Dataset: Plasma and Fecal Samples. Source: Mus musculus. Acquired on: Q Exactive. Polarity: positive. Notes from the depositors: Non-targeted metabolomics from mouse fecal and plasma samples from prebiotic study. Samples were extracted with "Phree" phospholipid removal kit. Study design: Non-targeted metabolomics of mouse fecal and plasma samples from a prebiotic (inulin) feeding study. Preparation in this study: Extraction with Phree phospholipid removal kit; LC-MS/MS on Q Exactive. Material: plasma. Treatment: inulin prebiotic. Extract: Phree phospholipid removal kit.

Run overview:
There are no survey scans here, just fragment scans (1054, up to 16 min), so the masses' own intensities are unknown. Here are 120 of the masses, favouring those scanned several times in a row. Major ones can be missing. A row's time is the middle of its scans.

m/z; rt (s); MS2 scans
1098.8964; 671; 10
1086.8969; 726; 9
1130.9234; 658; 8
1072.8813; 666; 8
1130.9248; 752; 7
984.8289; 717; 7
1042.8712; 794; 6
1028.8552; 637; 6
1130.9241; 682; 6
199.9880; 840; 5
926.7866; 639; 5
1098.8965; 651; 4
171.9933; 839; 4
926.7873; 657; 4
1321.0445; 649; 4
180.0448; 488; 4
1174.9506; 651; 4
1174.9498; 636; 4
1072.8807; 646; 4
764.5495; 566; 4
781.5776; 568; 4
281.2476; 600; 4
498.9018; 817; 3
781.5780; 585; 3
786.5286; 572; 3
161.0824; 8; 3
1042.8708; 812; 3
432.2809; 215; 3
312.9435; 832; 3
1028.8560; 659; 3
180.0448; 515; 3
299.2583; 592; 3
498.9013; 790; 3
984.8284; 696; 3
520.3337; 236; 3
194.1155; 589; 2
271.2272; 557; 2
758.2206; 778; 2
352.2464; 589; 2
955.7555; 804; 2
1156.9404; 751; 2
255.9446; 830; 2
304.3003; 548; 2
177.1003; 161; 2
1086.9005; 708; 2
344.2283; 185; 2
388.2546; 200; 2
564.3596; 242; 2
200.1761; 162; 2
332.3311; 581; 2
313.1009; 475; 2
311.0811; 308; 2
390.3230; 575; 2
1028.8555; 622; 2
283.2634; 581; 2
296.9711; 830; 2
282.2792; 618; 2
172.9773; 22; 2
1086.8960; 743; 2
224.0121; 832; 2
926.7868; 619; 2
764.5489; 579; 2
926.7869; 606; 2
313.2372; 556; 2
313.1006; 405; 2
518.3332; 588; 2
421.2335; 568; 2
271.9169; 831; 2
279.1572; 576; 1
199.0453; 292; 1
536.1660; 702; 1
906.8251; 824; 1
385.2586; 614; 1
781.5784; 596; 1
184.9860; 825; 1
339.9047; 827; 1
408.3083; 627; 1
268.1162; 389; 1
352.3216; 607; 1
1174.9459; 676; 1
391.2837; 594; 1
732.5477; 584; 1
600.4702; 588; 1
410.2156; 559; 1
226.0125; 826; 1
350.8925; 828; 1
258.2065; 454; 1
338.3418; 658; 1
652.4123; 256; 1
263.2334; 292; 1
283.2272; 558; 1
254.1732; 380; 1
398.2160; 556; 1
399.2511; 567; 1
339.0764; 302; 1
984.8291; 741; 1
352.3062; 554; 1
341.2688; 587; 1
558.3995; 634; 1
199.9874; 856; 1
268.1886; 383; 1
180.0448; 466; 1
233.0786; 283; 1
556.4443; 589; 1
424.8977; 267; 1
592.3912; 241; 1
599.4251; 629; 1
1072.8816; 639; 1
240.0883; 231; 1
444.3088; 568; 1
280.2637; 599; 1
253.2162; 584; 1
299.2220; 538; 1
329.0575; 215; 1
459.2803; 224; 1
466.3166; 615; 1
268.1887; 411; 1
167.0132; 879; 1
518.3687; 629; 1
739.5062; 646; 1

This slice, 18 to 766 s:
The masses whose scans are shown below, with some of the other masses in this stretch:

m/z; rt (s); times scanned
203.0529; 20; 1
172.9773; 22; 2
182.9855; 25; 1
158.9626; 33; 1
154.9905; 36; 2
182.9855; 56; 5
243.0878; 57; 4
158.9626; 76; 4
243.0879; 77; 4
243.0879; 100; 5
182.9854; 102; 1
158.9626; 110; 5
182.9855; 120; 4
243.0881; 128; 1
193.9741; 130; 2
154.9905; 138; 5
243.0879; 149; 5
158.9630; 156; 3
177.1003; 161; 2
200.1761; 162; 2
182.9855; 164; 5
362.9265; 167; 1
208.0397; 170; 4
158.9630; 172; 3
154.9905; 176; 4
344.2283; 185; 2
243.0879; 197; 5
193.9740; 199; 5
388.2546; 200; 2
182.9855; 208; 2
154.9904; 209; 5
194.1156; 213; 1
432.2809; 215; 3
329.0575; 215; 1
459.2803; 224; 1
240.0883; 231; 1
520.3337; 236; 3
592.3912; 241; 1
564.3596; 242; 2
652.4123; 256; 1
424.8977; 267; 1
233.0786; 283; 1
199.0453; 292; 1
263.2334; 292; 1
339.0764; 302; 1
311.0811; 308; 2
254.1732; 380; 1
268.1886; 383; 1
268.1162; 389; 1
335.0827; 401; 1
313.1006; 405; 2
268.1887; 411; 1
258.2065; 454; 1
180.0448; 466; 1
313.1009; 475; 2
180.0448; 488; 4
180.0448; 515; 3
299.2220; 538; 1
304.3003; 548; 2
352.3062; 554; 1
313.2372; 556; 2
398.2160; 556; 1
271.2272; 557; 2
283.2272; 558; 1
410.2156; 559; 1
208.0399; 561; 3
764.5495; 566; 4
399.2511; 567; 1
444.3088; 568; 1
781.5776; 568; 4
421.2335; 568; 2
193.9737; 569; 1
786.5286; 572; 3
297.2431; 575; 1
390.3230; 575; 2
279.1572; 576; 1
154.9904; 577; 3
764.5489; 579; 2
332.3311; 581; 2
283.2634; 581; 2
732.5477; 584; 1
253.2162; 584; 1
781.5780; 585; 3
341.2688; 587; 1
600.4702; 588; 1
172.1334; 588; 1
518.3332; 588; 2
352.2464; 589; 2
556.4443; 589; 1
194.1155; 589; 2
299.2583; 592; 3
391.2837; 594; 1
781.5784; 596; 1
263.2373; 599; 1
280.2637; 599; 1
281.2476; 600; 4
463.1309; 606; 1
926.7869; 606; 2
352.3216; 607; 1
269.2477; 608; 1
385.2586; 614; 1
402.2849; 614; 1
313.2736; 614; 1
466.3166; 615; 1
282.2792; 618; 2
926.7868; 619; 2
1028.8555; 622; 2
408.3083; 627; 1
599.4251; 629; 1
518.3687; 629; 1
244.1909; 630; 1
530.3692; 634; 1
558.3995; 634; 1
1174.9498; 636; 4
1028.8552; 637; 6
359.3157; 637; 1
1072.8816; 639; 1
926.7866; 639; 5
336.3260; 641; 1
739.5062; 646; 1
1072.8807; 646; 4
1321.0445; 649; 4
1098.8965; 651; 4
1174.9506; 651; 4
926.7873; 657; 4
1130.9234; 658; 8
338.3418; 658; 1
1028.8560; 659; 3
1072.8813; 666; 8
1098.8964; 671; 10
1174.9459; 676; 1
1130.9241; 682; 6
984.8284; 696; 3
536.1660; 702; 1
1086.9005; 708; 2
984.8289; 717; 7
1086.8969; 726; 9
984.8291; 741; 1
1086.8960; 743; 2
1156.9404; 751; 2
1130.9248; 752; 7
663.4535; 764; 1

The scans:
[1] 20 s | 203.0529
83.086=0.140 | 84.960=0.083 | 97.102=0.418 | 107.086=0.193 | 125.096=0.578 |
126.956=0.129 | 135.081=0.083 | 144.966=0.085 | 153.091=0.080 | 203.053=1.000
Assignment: Ion formula probably C6H12NaO6+. This scan alone may not settle the call.

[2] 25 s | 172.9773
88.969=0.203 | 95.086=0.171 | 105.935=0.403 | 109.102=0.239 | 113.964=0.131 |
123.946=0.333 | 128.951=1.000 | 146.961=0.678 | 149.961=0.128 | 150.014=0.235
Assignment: Reads as inorganic or metal-containing ion. Confidence 0.80.

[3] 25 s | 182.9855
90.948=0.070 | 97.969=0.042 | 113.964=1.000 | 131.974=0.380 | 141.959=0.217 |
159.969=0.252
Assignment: Reads as inorganic or metal-containing ion. Confidence 0.80.

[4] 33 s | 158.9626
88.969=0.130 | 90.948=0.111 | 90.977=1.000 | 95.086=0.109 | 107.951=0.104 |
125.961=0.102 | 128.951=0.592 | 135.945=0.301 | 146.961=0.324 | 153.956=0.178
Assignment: Reads as salt cluster ion. Confidence 0.80.

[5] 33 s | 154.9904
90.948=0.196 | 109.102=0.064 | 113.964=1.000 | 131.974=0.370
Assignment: Probably not a sample metabolite as such: iron adduct ion, FeC4H7N2O+. Confidence 0.92.

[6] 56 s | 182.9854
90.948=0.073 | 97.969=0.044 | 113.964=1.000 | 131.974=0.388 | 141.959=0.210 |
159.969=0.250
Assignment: Reads as inorganic or metal-containing ion. Confidence 0.80.

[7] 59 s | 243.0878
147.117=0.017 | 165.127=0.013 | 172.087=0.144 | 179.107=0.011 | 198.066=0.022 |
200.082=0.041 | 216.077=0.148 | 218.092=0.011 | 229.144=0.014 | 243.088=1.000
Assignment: [M+H]+ of C12H10N4O2, probably lumichrome, Cc1cc2nc3[nH]c(=O)[nH]c(=O)c3nc2cc1C. Confidence 0.75. Likely class: Pteridines and derivatives.
Peak formulas, by exact mass:
- m/z 243.088 C12H11N4O2+ precursor
- m/z 216.077 C11H10N3O2+ loss of HCN
- m/z 200.082 C11H10N3O+ loss of HNCO
- m/z 198.066 C11H8N3O+ loss of CH3NO
- m/z 172.087 C10H10N3+ loss of C2HNO2
Candidates for C12H10N4O2 [M+H]+, with the chance of each:
- lumichrome, Cc1cc2nc3[nH]c(=O)[nH]c(=O)c3nc2cc1C 0.75
- not listed 0.25

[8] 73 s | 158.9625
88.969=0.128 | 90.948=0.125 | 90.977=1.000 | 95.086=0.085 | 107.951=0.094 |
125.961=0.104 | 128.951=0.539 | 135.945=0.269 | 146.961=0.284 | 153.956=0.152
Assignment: Reads as salt cluster ion. Confidence 0.80.

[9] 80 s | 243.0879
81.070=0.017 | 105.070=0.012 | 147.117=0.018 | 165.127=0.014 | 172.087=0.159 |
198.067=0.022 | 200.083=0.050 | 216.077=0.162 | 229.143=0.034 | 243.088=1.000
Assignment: [M+H]+ of C12H10N4O2, probably lumichrome, Cc1cc2nc3[nH]c(=O)[nH]c(=O)c3nc2cc1C. Confidence 0.74. Likely class: Pteridines and derivatives.
Peak formulas, by exact mass:
- m/z 243.088 C12H11N4O2+ precursor
- m/z 216.077 C11H10N3O2+ loss of HCN
- m/z 200.083 C11H10N3O+ loss of HNCO
- m/z 198.067 C11H8N3O+ loss of CH3NO
- m/z 172.087 C10H10N3+ loss of C2HNO2
- m/z 105.070 C8H9+
Candidates for C12H10N4O2 [M+H]+, with the chance of each:
- lumichrome, Cc1cc2nc3[nH]c(=O)[nH]c(=O)c3nc2cc1C 0.74
- not listed 0.26

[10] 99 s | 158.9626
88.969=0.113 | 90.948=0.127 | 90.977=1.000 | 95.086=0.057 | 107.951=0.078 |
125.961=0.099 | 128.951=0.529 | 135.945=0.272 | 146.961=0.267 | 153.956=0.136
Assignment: Reads as salt cluster ion. Confidence 0.80.

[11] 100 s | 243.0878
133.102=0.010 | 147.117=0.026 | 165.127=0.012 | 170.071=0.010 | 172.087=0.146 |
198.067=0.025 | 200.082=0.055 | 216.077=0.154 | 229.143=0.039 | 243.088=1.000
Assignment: [M+H]+ of C12H10N4O2, probably lumichrome, Cc1cc2nc3[nH]c(=O)[nH]c(=O)c3nc2cc1C. Confidence 0.74. Likely class: Pteridines and derivatives.
Peak formulas, by exact mass:
- m/z 243.088 C12H11N4O2+ precursor
- m/z 216.077 C11H10N3O2+ loss of HCN
- m/z 200.082 C11H10N3O+ loss of HNCO
- m/z 198.067 C11H8N3O+ loss of CH3NO
- m/z 172.087 C10H10N3+ loss of C2HNO2
- m/z 170.071 C10H8N3+ loss of C2H3NO2
Candidates for C12H10N4O2 [M+H]+, with the chance of each:
- lumichrome, Cc1cc2nc3[nH]c(=O)[nH]c(=O)c3nc2cc1C 0.74
- not listed 0.26

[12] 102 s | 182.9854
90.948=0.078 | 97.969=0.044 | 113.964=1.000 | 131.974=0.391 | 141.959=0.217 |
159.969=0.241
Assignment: Reads as inorganic or metal-containing ion. Confidence 0.80.

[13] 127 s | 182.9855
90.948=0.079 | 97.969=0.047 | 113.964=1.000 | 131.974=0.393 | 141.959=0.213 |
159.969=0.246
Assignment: Reads as inorganic or metal-containing ion. Confidence 0.80.

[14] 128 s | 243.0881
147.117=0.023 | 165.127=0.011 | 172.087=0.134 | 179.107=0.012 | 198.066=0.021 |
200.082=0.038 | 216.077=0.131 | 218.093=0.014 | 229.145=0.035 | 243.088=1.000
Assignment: Tentatively lumichrome, Cc1cc2nc3[nH]c(=O)[nH]c(=O)c3nc2cc1C (C12H10N4O2, [M+H]+). This scan alone may not settle the call. Confidence 0.55.
Peak formulas, by exact mass:
- m/z 243.088 C12H11N4O2+ precursor
- m/z 216.077 C11H10N3O2+ loss of HCN
- m/z 200.082 C11H10N3O+ loss of HNCO
- m/z 198.066 C11H8N3O+ loss of CH3NO
- m/z 172.087 C10H10N3+ loss of C2HNO2
Candidates for C12H10N4O2 [M+H]+, with the chance of each:
- lumichrome, Cc1cc2nc3[nH]c(=O)[nH]c(=O)c3nc2cc1C 0.55
- 8,9-dimethyl-1H-pyrimido[5,4-c]cinnoline-2,4-dione, Cc1cc2nnc3c(=O)[nH]c(=O)[nH]c3c2cc1C 0.05
- Cc1cc2nc3[nH]c(=O)c(=O)[nH]c3nc2cc1C 0.04
- not listed 0.36

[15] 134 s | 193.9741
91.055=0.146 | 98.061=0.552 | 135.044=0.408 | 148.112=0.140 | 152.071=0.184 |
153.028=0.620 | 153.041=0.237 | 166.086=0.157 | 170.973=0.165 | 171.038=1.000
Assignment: Not annotated.

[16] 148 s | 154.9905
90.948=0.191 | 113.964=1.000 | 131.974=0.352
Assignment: Probably not a sample metabolite as such: iron adduct ion, FeC4H7N2O+. Confidence 0.92.

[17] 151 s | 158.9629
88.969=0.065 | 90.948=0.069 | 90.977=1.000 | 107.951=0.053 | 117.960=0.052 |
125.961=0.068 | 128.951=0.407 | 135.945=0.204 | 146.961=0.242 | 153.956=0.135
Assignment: Reads as salt cluster ion. Confidence 0.80.

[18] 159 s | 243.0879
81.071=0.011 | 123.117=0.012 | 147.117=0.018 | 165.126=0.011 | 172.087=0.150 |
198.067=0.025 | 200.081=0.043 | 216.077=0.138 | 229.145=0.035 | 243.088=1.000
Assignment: Tentatively lumichrome, Cc1cc2nc3[nH]c(=O)[nH]c(=O)c3nc2cc1C (C12H10N4O2, [M+H]+). This scan alone may not settle the call. Confidence 0.54.
Peak formulas, by exact mass:
- m/z 243.088 C12H11N4O2+ precursor
- m/z 216.077 C11H10N3O2+ loss of HCN
- m/z 198.067 C11H8N3O+ loss of CH3NO
- m/z 172.087 C10H10N3+ loss of C2HNO2
Candidates for C12H10N4O2 [M+H]+, with the chance of each:
- lumichrome, Cc1cc2nc3[nH]c(=O)[nH]c(=O)c3nc2cc1C 0.54
- not listed 0.46

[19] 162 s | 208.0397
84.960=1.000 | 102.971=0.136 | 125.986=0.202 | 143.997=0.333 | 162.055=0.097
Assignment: Probably not a sample metabolite as such: calcium adduct ion, CaC7H10N3O2+. Confidence 0.80.

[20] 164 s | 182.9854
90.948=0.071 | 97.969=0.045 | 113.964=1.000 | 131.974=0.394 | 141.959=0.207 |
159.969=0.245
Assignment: Reads as inorganic or metal-containing ion. Confidence 0.80.

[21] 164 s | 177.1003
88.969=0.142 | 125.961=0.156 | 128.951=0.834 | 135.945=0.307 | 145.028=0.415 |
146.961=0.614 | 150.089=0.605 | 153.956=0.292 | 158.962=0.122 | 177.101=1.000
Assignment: Ion formula probably C8H14N2NaO+. This ion alone may not settle the call. Much of the strong signal is not assigned to this ion.

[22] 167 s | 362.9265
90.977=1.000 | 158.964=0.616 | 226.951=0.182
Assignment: Reads as salt cluster ion. Confidence 0.80.

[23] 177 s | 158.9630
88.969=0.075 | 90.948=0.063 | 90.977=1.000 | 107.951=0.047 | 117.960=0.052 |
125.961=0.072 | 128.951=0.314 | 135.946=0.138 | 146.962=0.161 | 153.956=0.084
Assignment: Reads as salt cluster ion. Confidence 0.80.

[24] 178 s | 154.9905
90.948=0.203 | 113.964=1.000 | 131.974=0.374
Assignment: Probably not a sample metabolite as such: iron adduct ion, FeC4H7N2O+. Confidence 0.92.

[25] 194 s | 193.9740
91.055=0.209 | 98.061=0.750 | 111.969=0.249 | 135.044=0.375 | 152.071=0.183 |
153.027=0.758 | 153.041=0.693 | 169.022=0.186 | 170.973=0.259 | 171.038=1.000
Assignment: Unassigned.

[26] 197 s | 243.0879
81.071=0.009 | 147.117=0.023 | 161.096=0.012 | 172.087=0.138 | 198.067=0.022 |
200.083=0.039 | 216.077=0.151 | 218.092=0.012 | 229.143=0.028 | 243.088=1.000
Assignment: [M+H]+ of C12H10N4O2, probably lumichrome, Cc1cc2nc3[nH]c(=O)[nH]c(=O)c3nc2cc1C. Confidence 0.75. Likely class: Pteridines and derivatives.
Peak formulas, by exact mass:
- m/z 243.088 C12H11N4O2+ precursor
- m/z 216.077 C11H10N3O2+ loss of HCN
- m/z 200.083 C11H10N3O+ loss of HNCO
- m/z 198.067 C11H8N3O+ loss of CH3NO
- m/z 172.087 C10H10N3+ loss of C2HNO2
Candidates for C12H10N4O2 [M+H]+, with the chance of each:
- lumichrome, Cc1cc2nc3[nH]c(=O)[nH]c(=O)c3nc2cc1C 0.75
- not listed 0.25

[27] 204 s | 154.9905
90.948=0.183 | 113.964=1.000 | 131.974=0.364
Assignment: Probably not a sample metabolite as such: iron adduct ion, FeC4H7N2O+. Confidence 0.92.

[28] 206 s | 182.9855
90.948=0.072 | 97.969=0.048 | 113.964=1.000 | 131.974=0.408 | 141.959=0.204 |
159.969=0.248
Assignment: Reads as inorganic or metal-containing ion. Confidence 0.80.

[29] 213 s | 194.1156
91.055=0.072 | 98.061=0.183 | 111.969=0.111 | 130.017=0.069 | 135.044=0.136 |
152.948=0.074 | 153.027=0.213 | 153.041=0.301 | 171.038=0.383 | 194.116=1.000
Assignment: Ion formula C9H17NNaO2+; adduct and structure open. This ion alone may not settle the call.

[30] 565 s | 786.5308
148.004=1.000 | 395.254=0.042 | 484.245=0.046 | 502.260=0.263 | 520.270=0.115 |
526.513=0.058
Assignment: Ion formula probably C44H77NNaO7S+. This ion alone may not settle the call. Confidence 0.71.
Peak formulas, by exact mass:
- m/z 502.260 C26H41NNaO5S+

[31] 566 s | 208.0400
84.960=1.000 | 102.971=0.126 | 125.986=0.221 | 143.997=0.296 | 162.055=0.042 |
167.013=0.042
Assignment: Probably not a sample metabolite as such: calcium adduct ion, CaC7H10N3O2+. Confidence 0.80.

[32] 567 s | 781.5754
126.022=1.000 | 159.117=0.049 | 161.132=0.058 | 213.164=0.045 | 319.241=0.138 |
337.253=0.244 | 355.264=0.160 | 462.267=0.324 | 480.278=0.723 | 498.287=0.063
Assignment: Ion C44H81N2O7S+, likely [M+NH4]+ of C44H77NO7S; structure open. Confidence 0.73.
Peak formulas, by exact mass:
- m/z 480.278 C26H42NO5S+
- m/z 355.264 C24H35O2+
- m/z 213.164 C16H21+
- m/z 161.132 C12H17+
- m/z 159.117 C12H15+
- m/z 126.022 C2H8NO3S+
Candidates for C44H77NO7S [M+NH4]+, with the chance of each:
- CCCCCCCCCCCCCCCCCC(=O)OC1CCC2(C)C(CC(=O)C3C2CCC2(C)C(C(C)CCC(=O)NCCS(=O)(=O)O)CCC32)C1 (in silico) 0.16
- not listed 0.84

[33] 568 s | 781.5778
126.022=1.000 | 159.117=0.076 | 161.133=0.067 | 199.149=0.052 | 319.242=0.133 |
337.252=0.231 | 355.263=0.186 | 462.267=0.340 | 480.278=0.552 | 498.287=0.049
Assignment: Ion C44H81N2O7S+, likely [M+NH4]+ of C44H77NO7S; structure open. Confidence 0.72.
Peak formulas, by exact mass:
- m/z 480.278 C26H42NO5S+
- m/z 337.252 C16H37N2O3S+
- m/z 199.149 C15H19+
- m/z 161.133 C12H17+
- m/z 159.117 C12H15+
- m/z 126.022 C2H8NO3S+
Candidates for C44H77NO7S [M+NH4]+, with the chance of each:
- CCCCCCCCCCCCCCCCCC(=O)OC1CCC2(C)C(CC(=O)C3C2CCC2(C)C(C(C)CCC(=O)NCCS(=O)(=O)O)CCC32)C1 (in silico) 0.16
- not listed 0.84

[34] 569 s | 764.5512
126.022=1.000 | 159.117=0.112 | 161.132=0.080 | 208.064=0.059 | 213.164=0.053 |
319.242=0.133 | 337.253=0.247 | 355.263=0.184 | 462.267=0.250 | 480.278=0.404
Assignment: Appears at about the same time as scan 32, and the two masses fit one molecule, C44H77NO7S, as [M+NH4]+ there and [M+H]+ here. So this ion is probably C44H78NO7S+.
Peak formulas, by exact mass:
- m/z 480.278 C26H42NO5S+
- m/z 462.267 C26H40NO4S+
- m/z 337.253 C24H33O+
- m/z 213.164 C16H21+
- m/z 208.064 C7H14NO4S+
- m/z 161.132 C12H17+
- m/z 159.117 C12H15+
- m/z 126.022 C2H8NO3S+

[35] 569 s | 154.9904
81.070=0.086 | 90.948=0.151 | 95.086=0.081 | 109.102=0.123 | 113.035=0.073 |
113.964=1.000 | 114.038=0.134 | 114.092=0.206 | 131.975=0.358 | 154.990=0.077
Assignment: Probably not a sample metabolite as such: iron adduct ion, FeC4H7N2O+. Confidence 0.92.

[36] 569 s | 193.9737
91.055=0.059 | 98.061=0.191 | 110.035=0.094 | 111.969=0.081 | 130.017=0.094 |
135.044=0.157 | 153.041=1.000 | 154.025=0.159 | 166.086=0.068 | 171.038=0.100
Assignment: No confident match or formula.

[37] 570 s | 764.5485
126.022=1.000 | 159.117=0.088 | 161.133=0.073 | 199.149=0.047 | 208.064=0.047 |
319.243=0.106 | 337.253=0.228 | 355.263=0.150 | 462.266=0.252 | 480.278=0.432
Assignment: Elutes with scan 32, and together they fit one molecule, C44H77NO7S, as [M+NH4]+ there and [M+H]+ here. So this ion is probably C44H78NO7S+.
Peak formulas, by exact mass:
- m/z 480.278 C26H42NO5S+
- m/z 355.263 C24H35O2+
- m/z 337.253 C24H33O+
- m/z 319.243 C24H31+
- m/z 208.064 C7H14NO4S+
- m/z 199.149 C15H19+
- m/z 161.133 C12H17+
- m/z 159.117 C12H15+
- m/z 126.022 C2H8NO3S+

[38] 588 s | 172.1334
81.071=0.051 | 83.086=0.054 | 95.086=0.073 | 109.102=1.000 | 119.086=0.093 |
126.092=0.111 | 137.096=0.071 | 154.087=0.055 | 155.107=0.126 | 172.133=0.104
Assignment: Ion C9H18NO2+, likely [M+NH4]+ of C9H14O2; structure open. Confidence 0.83.
Peak formulas, by exact mass:
- m/z 172.133 C9H18NO2+ precursor
- m/z 155.107 C9H15O2+ loss of NH3
- m/z 137.096 C9H13O+ loss of H2O + NH3
- m/z 119.086 C9H11+ loss of 2 H2O + NH3
- m/z 109.102 C8H13+ loss of CH5NO2
- m/z 95.086 C7H11+ loss of C2H7NO2
- m/z 83.086 C6H11+ loss of C3H7NO2
- m/z 81.071 C6H9+ loss of C3H9NO2

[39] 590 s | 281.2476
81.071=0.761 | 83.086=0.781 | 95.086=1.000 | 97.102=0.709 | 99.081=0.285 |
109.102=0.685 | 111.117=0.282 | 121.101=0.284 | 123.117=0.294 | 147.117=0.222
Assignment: Ion formula C18H33O2+; adduct and structure open. Confidence 1.00. Likely class: Fatty Acyls.
Peak formulas, by exact mass:
- m/z 147.117 C11H15+
- m/z 123.117 C9H15+
- m/z 121.101 C9H13+
- m/z 111.117 C8H15+
- m/z 109.102 C8H13+
- m/z 99.081 C6H11O+
- m/z 97.102 C7H13+
- m/z 95.086 C7H11+
- m/z 83.086 C6H11+
- m/z 81.071 C6H9+

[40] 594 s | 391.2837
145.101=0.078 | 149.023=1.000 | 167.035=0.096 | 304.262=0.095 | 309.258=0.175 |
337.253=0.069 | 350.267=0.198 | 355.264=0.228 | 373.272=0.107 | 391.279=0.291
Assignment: Ion formula probably C24H39O4+. Confidence 0.84. Likely class: Benzene and substituted derivatives.
Peak formulas, by exact mass:
- m/z 355.264 C24H35O2+ loss of 2 H2O
- m/z 337.253 C24H33O+ loss of 3 H2O
- m/z 309.258 C23H33+
- m/z 167.035 C8H7O4+
- m/z 149.023 C8H5O3+
- m/z 145.101 C11H13+

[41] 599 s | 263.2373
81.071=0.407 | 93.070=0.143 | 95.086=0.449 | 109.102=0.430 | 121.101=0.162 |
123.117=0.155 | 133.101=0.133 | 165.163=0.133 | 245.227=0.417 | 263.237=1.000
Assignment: Ion formula C18H31O+; adduct and structure open. Confidence 1.00. Likely class: Fatty Acyls.
Peak formulas, by exact mass:
- m/z 263.237 C18H31O+ precursor
- m/z 245.227 C18H29+ loss of H2O
- m/z 133.101 C10H13+
- m/z 123.117 C9H15+
- m/z 121.101 C9H13+
- m/z 109.102 C8H13+
- m/z 95.086 C7H11+
- m/z 93.070 C7H9+
- m/z 81.071 C6H9+

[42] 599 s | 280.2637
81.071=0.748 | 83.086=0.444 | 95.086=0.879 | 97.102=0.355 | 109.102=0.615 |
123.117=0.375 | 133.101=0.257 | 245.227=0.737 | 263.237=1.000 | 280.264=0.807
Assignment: Ion formula C18H34NO+; adduct and structure open. Confidence 1.00. Likely class: Fatty Acyls.
Peak formulas, by exact mass:
- m/z 280.264 C18H34NO+ precursor
- m/z 263.237 C18H31O+ loss of NH3
- m/z 245.227 C18H29+ loss of H2O + NH3
- m/z 133.101 C10H13+
- m/z 123.117 C9H15+
- m/z 109.102 C8H13+
- m/z 97.102 C7H13+
- m/z 95.086 C7H11+
- m/z 83.086 C6H11+
- m/z 81.071 C6H9+

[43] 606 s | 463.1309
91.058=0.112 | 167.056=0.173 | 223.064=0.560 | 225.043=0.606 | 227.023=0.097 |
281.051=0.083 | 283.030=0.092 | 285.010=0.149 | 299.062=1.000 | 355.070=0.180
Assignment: Reads as siloxane background ion. Confidence 0.92.

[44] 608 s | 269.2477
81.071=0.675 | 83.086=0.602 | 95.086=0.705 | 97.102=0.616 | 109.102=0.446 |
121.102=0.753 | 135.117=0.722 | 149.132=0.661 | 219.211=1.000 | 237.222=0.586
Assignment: Ion formula C17H33O2+; adduct and structure open. Confidence 1.00. Likely class: Fatty Acyls.
Peak formulas, by exact mass:
- m/z 237.222 C16H29O+ loss of CH4O
- m/z 219.211 C16H27+
- m/z 135.117 C10H15+
- m/z 121.102 C9H13+
- m/z 109.102 C8H13+
- m/z 97.102 C7H13+
- m/z 95.086 C7H11+
- m/z 83.086 C6H11+
- m/z 81.071 C6H9+
Candidates for C17H34O3 [M+H-H2O]+, with the chance of each:
- methyl 7-hydroxyhexadecanoate, CCCCCCCCCC(O)CCCCCC(=O)OC 0.07
- methyl 10-hydroxyhexadecanoate, CCCCCCC(O)CCCCCCCCC(=O)OC 0.07
- methyl 8-hydroxyhexadecanoate, CCCCCCCCC(O)CCCCCCC(=O)OC 0.06
- methyl 6-hydroxyhexadecanoate, CCCCCCCCCCC(O)CCCCC(=O)OC 0.05
- methyl 9-hydroxyhexadecanoate, CCCCCCCC(O)CCCCCCCC(=O)OC 0.03
- not listed 0.72

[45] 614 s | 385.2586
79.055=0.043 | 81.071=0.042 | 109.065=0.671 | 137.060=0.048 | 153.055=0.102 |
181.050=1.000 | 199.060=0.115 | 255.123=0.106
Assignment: Ion C21H37O6+, likely [M+H]+ of C21H36O6; structure open. Confidence 0.97.
Peak formulas, by exact mass:
- m/z 255.123 C13H19O5+
- m/z 199.060 C9H11O5+
- m/z 181.050 C9H9O4+
- m/z 153.055 C8H9O3+
- m/z 137.060 C8H9O2+
- m/z 109.065 C7H9O+
- m/z 81.071 C6H9+
- m/z 79.055 C6H7+
Candidates for C21H36O6 [M+H]+, with the chance of each:
- tributyl cyclohexane-1,2,3-tricarboxylate, CCCCOC(=O)C1CCCC(C(=O)OCCCC)C1C(=O)OCCCC 0.22
- tributyl cyclohexane-1,2,4-tricarboxylate, CCCCOC(=O)C1CCC(C(=O)OCCCC)C(C(=O)OCCCC)C1 0.15
- tris(2-methylpropyl) cyclohexane-1,2,3-tricarboxylate, CC(C)COC(=O)C1CCCC(C(=O)OCC(C)C)C1C(=O)OCC(C)C 0.09
- tributyl cyclohexane-1,3,5-tricarboxylate, CCCCOC(=O)C1CC(C(=O)OCCCC)CC(C(=O)OCCCC)C1 0.06
- tris(2-methylpropyl) cyclohexane-1,2,4-tricarboxylate, CC(C)COC(=O)C1CCC(C(=O)OCC(C)C)C(C(=O)OCC(C)C)C1 0.06
- not listed 0.42

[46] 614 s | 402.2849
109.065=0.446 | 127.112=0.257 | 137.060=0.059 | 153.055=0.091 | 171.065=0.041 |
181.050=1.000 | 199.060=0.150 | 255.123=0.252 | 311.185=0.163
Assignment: Elutes with scan 45, and the two masses fit one molecule, C21H36O6, as [M+H]+ there and [M+NH4]+ here. The ion is then C21H40NO6+.
Peak formulas, by exact mass:
- m/z 199.060 C9H11O5+
- m/z 181.050 C9H9O4+
- m/z 171.065 C8H11O4+
- m/z 153.055 C8H9O3+
- m/z 137.060 C8H9O2+
- m/z 127.112 C8H15O+
- m/z 109.065 C7H9O+
Candidates for C21H36O6 [M+NH4]+, with the chance of each:
- tributyl cyclohexane-1,2,4-tricarboxylate, CCCCOC(=O)C1CCC(C(=O)OCCCC)C(C(=O)OCCCC)C1 0.22
- tributyl cyclohexane-1,2,3-tricarboxylate, CCCCOC(=O)C1CCCC(C(=O)OCCCC)C1C(=O)OCCCC 0.13
- tributyl cyclohexane-1,3,5-tricarboxylate, CCCCOC(=O)C1CC(C(=O)OCCCC)CC(C(=O)OCCCC)C1 0.11
- tris(2-methylpropyl) cyclohexane-1,2,3-tricarboxylate, CC(C)COC(=O)C1CCCC(C(=O)OCC(C)C)C1C(=O)OCC(C)C 0.09
- tris(2-methylpropyl) cyclohexane-1,3,5-tricarboxylate, CC(C)COC(=O)C1CC(C(=O)OCC(C)C)CC(C(=O)OCC(C)C)C1 0.07
- not listed 0.38

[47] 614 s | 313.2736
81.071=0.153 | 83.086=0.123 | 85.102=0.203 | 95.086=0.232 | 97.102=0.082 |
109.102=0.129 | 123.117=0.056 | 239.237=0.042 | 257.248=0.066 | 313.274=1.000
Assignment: Ion formula C19H37O3+; adduct and structure open. Confidence 1.00. Likely class: Glycerolipids.
Peak formulas, by exact mass:
- m/z 313.274 C19H37O3+ precursor
- m/z 257.248 C16H33O2+ loss of C3H4O
- m/z 239.237 C16H31O+ loss of C3H6O2
- m/z 123.117 C9H15+
- m/z 109.102 C8H13+
- m/z 97.102 C7H13+
- m/z 95.086 C7H11+
- m/z 85.102 C6H13+
- m/z 83.086 C6H11+
- m/z 81.071 C6H9+

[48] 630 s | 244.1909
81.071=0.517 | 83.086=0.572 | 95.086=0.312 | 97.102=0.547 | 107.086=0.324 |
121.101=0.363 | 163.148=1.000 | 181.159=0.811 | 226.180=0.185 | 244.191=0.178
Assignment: Ion formula C13H26NO3+; adduct and structure open. Confidence 1.00.
Peak formulas, by exact mass:
- m/z 244.191 C13H26NO3+ precursor
- m/z 226.180 C13H24NO2+ loss of H2O
- m/z 181.159 C12H21O+ loss of CH5NO2
- m/z 163.148 C12H19+
- m/z 121.101 C9H13+
- m/z 107.086 C8H11+
- m/z 97.102 C7H13+
- m/z 95.086 C7H11+
- m/z 83.086 C6H11+
- m/z 81.071 C6H9+

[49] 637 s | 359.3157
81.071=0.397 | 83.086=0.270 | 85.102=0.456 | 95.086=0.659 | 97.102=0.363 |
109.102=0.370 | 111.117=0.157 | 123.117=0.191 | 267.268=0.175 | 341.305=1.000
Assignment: Tentative: MG 18:0 (C21H42O4, [M+H]+). (monoacylglycerol).
Peak formulas, by exact mass:
- m/z 341.305 C21H41O3+ loss of H2O
- m/z 267.268 C18H35O+ loss of C3H8O3
- m/z 123.117 C9H15+
- m/z 111.117 C8H15+
- m/z 109.102 C8H13+
- m/z 97.102 C7H13+
- m/z 95.086 C7H11+
- m/z 85.102 C6H13+
- m/z 83.086 C6H11+
- m/z 81.071 C6H9+

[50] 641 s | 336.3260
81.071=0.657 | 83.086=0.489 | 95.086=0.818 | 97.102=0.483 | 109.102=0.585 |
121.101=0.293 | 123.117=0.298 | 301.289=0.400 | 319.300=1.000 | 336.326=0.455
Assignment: Ion C22H42NO+, likely [M+H]+ of C22H41NO; structure open. Confidence 0.95.
Peak formulas, by exact mass:
- m/z 336.326 C22H42NO+ precursor
- m/z 319.300 C22H39O+ loss of NH3
- m/z 301.289 C22H37+ loss of H2O + NH3
- m/z 123.117 C9H15+
- m/z 121.101 C9H13+
- m/z 109.102 C8H13+
- m/z 97.102 C7H13+
- m/z 95.086 C7H11+
- m/z 83.086 C6H11+
- m/z 81.071 C6H9+

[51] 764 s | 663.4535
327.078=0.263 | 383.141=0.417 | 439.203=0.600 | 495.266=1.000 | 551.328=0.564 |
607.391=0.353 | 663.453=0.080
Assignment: [M+H]+ of Tris(2,4-di-tert-butylphenyl)phosphate (C42H63O4P); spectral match. O=P(Oc1ccc(C(C)(C)C)cc1C(C)(C)C)(Oc1ccc(C(C)(C)C)cc1C(C)(C)C)Oc1ccc(C(C)(C)C)cc1C(C)(C)C. Compound class: Organic acids and derivatives > Organic phosphoric acids and derivatives.
Peak formulas, by exact mass:
- m/z 663.453 C42H64O4P+ precursor
- m/z 551.328 C34H48O4P+
- m/z 495.266 C30H40O4P+
- m/z 383.141 C22H24O4P+

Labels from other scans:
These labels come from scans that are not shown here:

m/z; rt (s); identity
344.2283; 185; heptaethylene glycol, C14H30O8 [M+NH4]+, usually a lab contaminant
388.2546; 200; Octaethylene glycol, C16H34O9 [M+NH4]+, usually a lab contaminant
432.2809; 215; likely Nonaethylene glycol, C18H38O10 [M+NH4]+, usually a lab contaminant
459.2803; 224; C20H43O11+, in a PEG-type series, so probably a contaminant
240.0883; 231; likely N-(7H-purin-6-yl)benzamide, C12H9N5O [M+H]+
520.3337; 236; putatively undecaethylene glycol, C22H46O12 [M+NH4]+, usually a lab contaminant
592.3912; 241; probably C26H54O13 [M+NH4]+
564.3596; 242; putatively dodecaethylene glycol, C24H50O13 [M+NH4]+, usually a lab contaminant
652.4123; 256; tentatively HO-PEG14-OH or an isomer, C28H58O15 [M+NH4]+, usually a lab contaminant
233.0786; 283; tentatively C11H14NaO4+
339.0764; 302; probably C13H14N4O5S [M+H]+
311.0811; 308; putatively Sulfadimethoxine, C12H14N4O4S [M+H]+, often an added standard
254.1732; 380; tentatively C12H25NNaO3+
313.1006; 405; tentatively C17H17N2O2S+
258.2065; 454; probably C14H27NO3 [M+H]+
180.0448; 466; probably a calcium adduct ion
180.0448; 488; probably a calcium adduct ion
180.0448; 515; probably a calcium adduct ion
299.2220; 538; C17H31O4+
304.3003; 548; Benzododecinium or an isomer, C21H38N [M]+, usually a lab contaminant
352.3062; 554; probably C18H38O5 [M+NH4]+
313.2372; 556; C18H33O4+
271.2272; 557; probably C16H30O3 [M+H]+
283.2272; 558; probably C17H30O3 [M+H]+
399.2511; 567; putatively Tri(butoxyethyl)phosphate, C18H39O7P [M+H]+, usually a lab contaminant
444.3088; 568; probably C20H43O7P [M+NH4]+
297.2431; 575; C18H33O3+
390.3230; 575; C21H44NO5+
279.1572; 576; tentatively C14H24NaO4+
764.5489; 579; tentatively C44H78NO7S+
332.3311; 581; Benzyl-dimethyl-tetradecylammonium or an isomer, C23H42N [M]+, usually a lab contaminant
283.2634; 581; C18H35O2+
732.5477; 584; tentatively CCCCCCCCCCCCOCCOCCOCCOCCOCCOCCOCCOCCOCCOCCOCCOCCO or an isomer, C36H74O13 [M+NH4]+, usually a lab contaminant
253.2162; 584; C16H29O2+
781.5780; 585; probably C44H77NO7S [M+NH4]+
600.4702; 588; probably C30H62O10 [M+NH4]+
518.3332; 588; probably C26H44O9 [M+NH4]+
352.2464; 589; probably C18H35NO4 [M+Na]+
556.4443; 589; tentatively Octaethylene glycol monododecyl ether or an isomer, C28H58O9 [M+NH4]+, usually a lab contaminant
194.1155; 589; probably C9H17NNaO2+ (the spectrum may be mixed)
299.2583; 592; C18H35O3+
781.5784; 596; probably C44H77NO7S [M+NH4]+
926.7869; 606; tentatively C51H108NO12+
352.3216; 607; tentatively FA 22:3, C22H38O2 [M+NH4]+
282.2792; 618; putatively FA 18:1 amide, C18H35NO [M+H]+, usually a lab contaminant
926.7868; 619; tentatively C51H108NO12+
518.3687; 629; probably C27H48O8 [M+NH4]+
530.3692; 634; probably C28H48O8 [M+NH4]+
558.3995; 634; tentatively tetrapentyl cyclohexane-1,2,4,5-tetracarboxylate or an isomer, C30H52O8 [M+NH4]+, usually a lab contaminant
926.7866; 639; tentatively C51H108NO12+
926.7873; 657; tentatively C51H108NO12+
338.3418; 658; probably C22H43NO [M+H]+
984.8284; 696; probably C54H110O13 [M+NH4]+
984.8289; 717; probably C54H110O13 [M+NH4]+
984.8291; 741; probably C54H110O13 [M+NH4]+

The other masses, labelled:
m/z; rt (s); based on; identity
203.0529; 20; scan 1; tentatively C6H12NaO6+
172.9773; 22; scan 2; probably an inorganic or metal-containing ion
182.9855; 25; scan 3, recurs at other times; probably an inorganic or metal-containing ion (perhaps background, or a peak's tail)
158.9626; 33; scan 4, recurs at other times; probably a salt cluster ion (perhaps background, or a peak's tail)
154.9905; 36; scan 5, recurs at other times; probably an iron adduct ion (perhaps background, or a peak's tail)
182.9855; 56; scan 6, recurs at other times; probably an inorganic or metal-containing ion (perhaps background, or a peak's tail)
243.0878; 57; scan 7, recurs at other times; likely lumichrome, C12H10N4O2 [M+H]+ (perhaps background, or a peak's tail)
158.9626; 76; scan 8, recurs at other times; probably a salt cluster ion (perhaps background, or a peak's tail)
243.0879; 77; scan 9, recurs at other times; likely lumichrome, C12H10N4O2 [M+H]+ (perhaps background, or a peak's tail)
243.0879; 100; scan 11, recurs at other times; likely lumichrome, C12H10N4O2 [M+H]+ (perhaps background, or a peak's tail)
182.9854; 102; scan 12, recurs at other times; probably an inorganic or metal-containing ion (perhaps background, or a peak's tail)
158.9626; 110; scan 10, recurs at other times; probably a salt cluster ion (perhaps background, or a peak's tail)
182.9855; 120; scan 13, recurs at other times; probably an inorganic or metal-containing ion (perhaps background, or a peak's tail)
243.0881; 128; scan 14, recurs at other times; tentatively lumichrome, C12H10N4O2 [M+H]+ (perhaps background, or a peak's tail)
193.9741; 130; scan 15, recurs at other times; unknown (perhaps background, or a peak's tail)
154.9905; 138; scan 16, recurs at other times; probably an iron adduct ion (perhaps background, or a peak's tail)
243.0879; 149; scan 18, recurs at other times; tentatively lumichrome, C12H10N4O2 [M+H]+ (perhaps background, or a peak's tail)
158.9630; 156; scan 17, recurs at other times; probably a salt cluster ion (perhaps background, or a peak's tail)
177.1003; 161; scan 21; tentatively C8H14N2NaO+ (the spectrum may be mixed)
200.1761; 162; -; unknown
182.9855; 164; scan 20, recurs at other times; probably an inorganic or metal-containing ion (perhaps background, or a peak's tail)
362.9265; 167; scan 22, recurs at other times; probably a salt cluster ion (perhaps background, or a peak's tail)
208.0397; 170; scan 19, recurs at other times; probably a calcium adduct ion (perhaps background, or a peak's tail)
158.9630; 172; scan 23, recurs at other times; probably a salt cluster ion (perhaps background, or a peak's tail)
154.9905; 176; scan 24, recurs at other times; probably an iron adduct ion (perhaps background, or a peak's tail)
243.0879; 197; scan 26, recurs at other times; likely lumichrome, C12H10N4O2 [M+H]+ (perhaps background, or a peak's tail)
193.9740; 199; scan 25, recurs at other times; unknown (perhaps background, or a peak's tail)
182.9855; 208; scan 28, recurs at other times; probably an inorganic or metal-containing ion (perhaps background, or a peak's tail)
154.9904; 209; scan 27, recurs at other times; probably an iron adduct ion (perhaps background, or a peak's tail)
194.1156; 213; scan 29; probably C9H17NNaO2+
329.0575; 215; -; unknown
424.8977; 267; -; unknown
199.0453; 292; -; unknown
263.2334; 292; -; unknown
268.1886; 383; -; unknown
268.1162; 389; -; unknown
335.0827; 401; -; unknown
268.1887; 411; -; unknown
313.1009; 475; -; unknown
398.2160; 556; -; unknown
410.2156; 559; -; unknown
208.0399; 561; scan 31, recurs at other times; probably a calcium adduct ion (perhaps background, or a peak's tail)
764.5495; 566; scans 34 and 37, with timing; probably [M+H]+ of the molecule that gives 781.5776 (C44H77NO7S)
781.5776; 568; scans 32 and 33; probably C44H77NO7S [M+NH4]+
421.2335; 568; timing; probably [M+Na]+ of the molecule that gives 399.2511 (putatively Tri(butoxyethyl)phosphate), usually a lab contaminant
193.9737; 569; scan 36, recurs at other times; unknown (perhaps background, or a peak's tail)
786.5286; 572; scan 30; tentatively C44H77NNaO7S+
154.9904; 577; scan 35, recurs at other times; probably an iron adduct ion (perhaps background, or a peak's tail)
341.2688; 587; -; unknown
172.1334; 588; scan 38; probably C9H14O2 [M+NH4]+
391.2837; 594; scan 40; tentatively C24H39O4+
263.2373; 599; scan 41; C18H31O+
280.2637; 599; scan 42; C18H34NO+
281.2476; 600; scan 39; C18H33O2+
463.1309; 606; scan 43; probably a siloxane background ion
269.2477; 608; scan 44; C17H33O2+
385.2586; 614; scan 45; probably C21H36O6 [M+H]+
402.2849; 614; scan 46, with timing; probably [M+NH4]+ of the molecule that gives 385.2586 (C21H36O6)
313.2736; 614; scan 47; C19H37O3+
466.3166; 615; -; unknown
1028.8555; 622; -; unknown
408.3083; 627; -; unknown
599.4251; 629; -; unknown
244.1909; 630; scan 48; C13H26NO3+
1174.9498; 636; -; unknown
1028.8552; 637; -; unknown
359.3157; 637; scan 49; tentatively MG 18:0 or an isomer, C21H42O4 [M+H]+
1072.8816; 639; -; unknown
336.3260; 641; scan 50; probably C22H41NO [M+H]+
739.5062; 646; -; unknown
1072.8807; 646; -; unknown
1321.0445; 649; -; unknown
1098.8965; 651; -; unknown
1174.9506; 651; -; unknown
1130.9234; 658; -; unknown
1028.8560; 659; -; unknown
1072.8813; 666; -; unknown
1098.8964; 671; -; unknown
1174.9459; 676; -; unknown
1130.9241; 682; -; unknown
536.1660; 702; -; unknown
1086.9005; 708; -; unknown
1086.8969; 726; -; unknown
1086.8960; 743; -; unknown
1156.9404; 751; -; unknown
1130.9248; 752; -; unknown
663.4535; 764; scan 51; putatively Tris(2,4-di-tert-butylphenyl)phosphate, C42H63O4P [M+H]+, usually a lab contaminant

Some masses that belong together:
- At 567 s, 2 masses probably come from one molecule, putatively Tri(butoxyethyl)phosphate (C18H39O7P), usually a lab contaminant: 399.2511 [M+H]+ and 421.2335 [M+Na]+.
- At 568 s, 2 masses probably come from one molecule, C44H77NO7S: 781.5776 [M+NH4]+ and 764.5495 [M+H]+.
- At 614 s, 2 masses probably come from one molecule, C21H36O6: 385.2586 [M+H]+ and 402.2849 [M+NH4]+.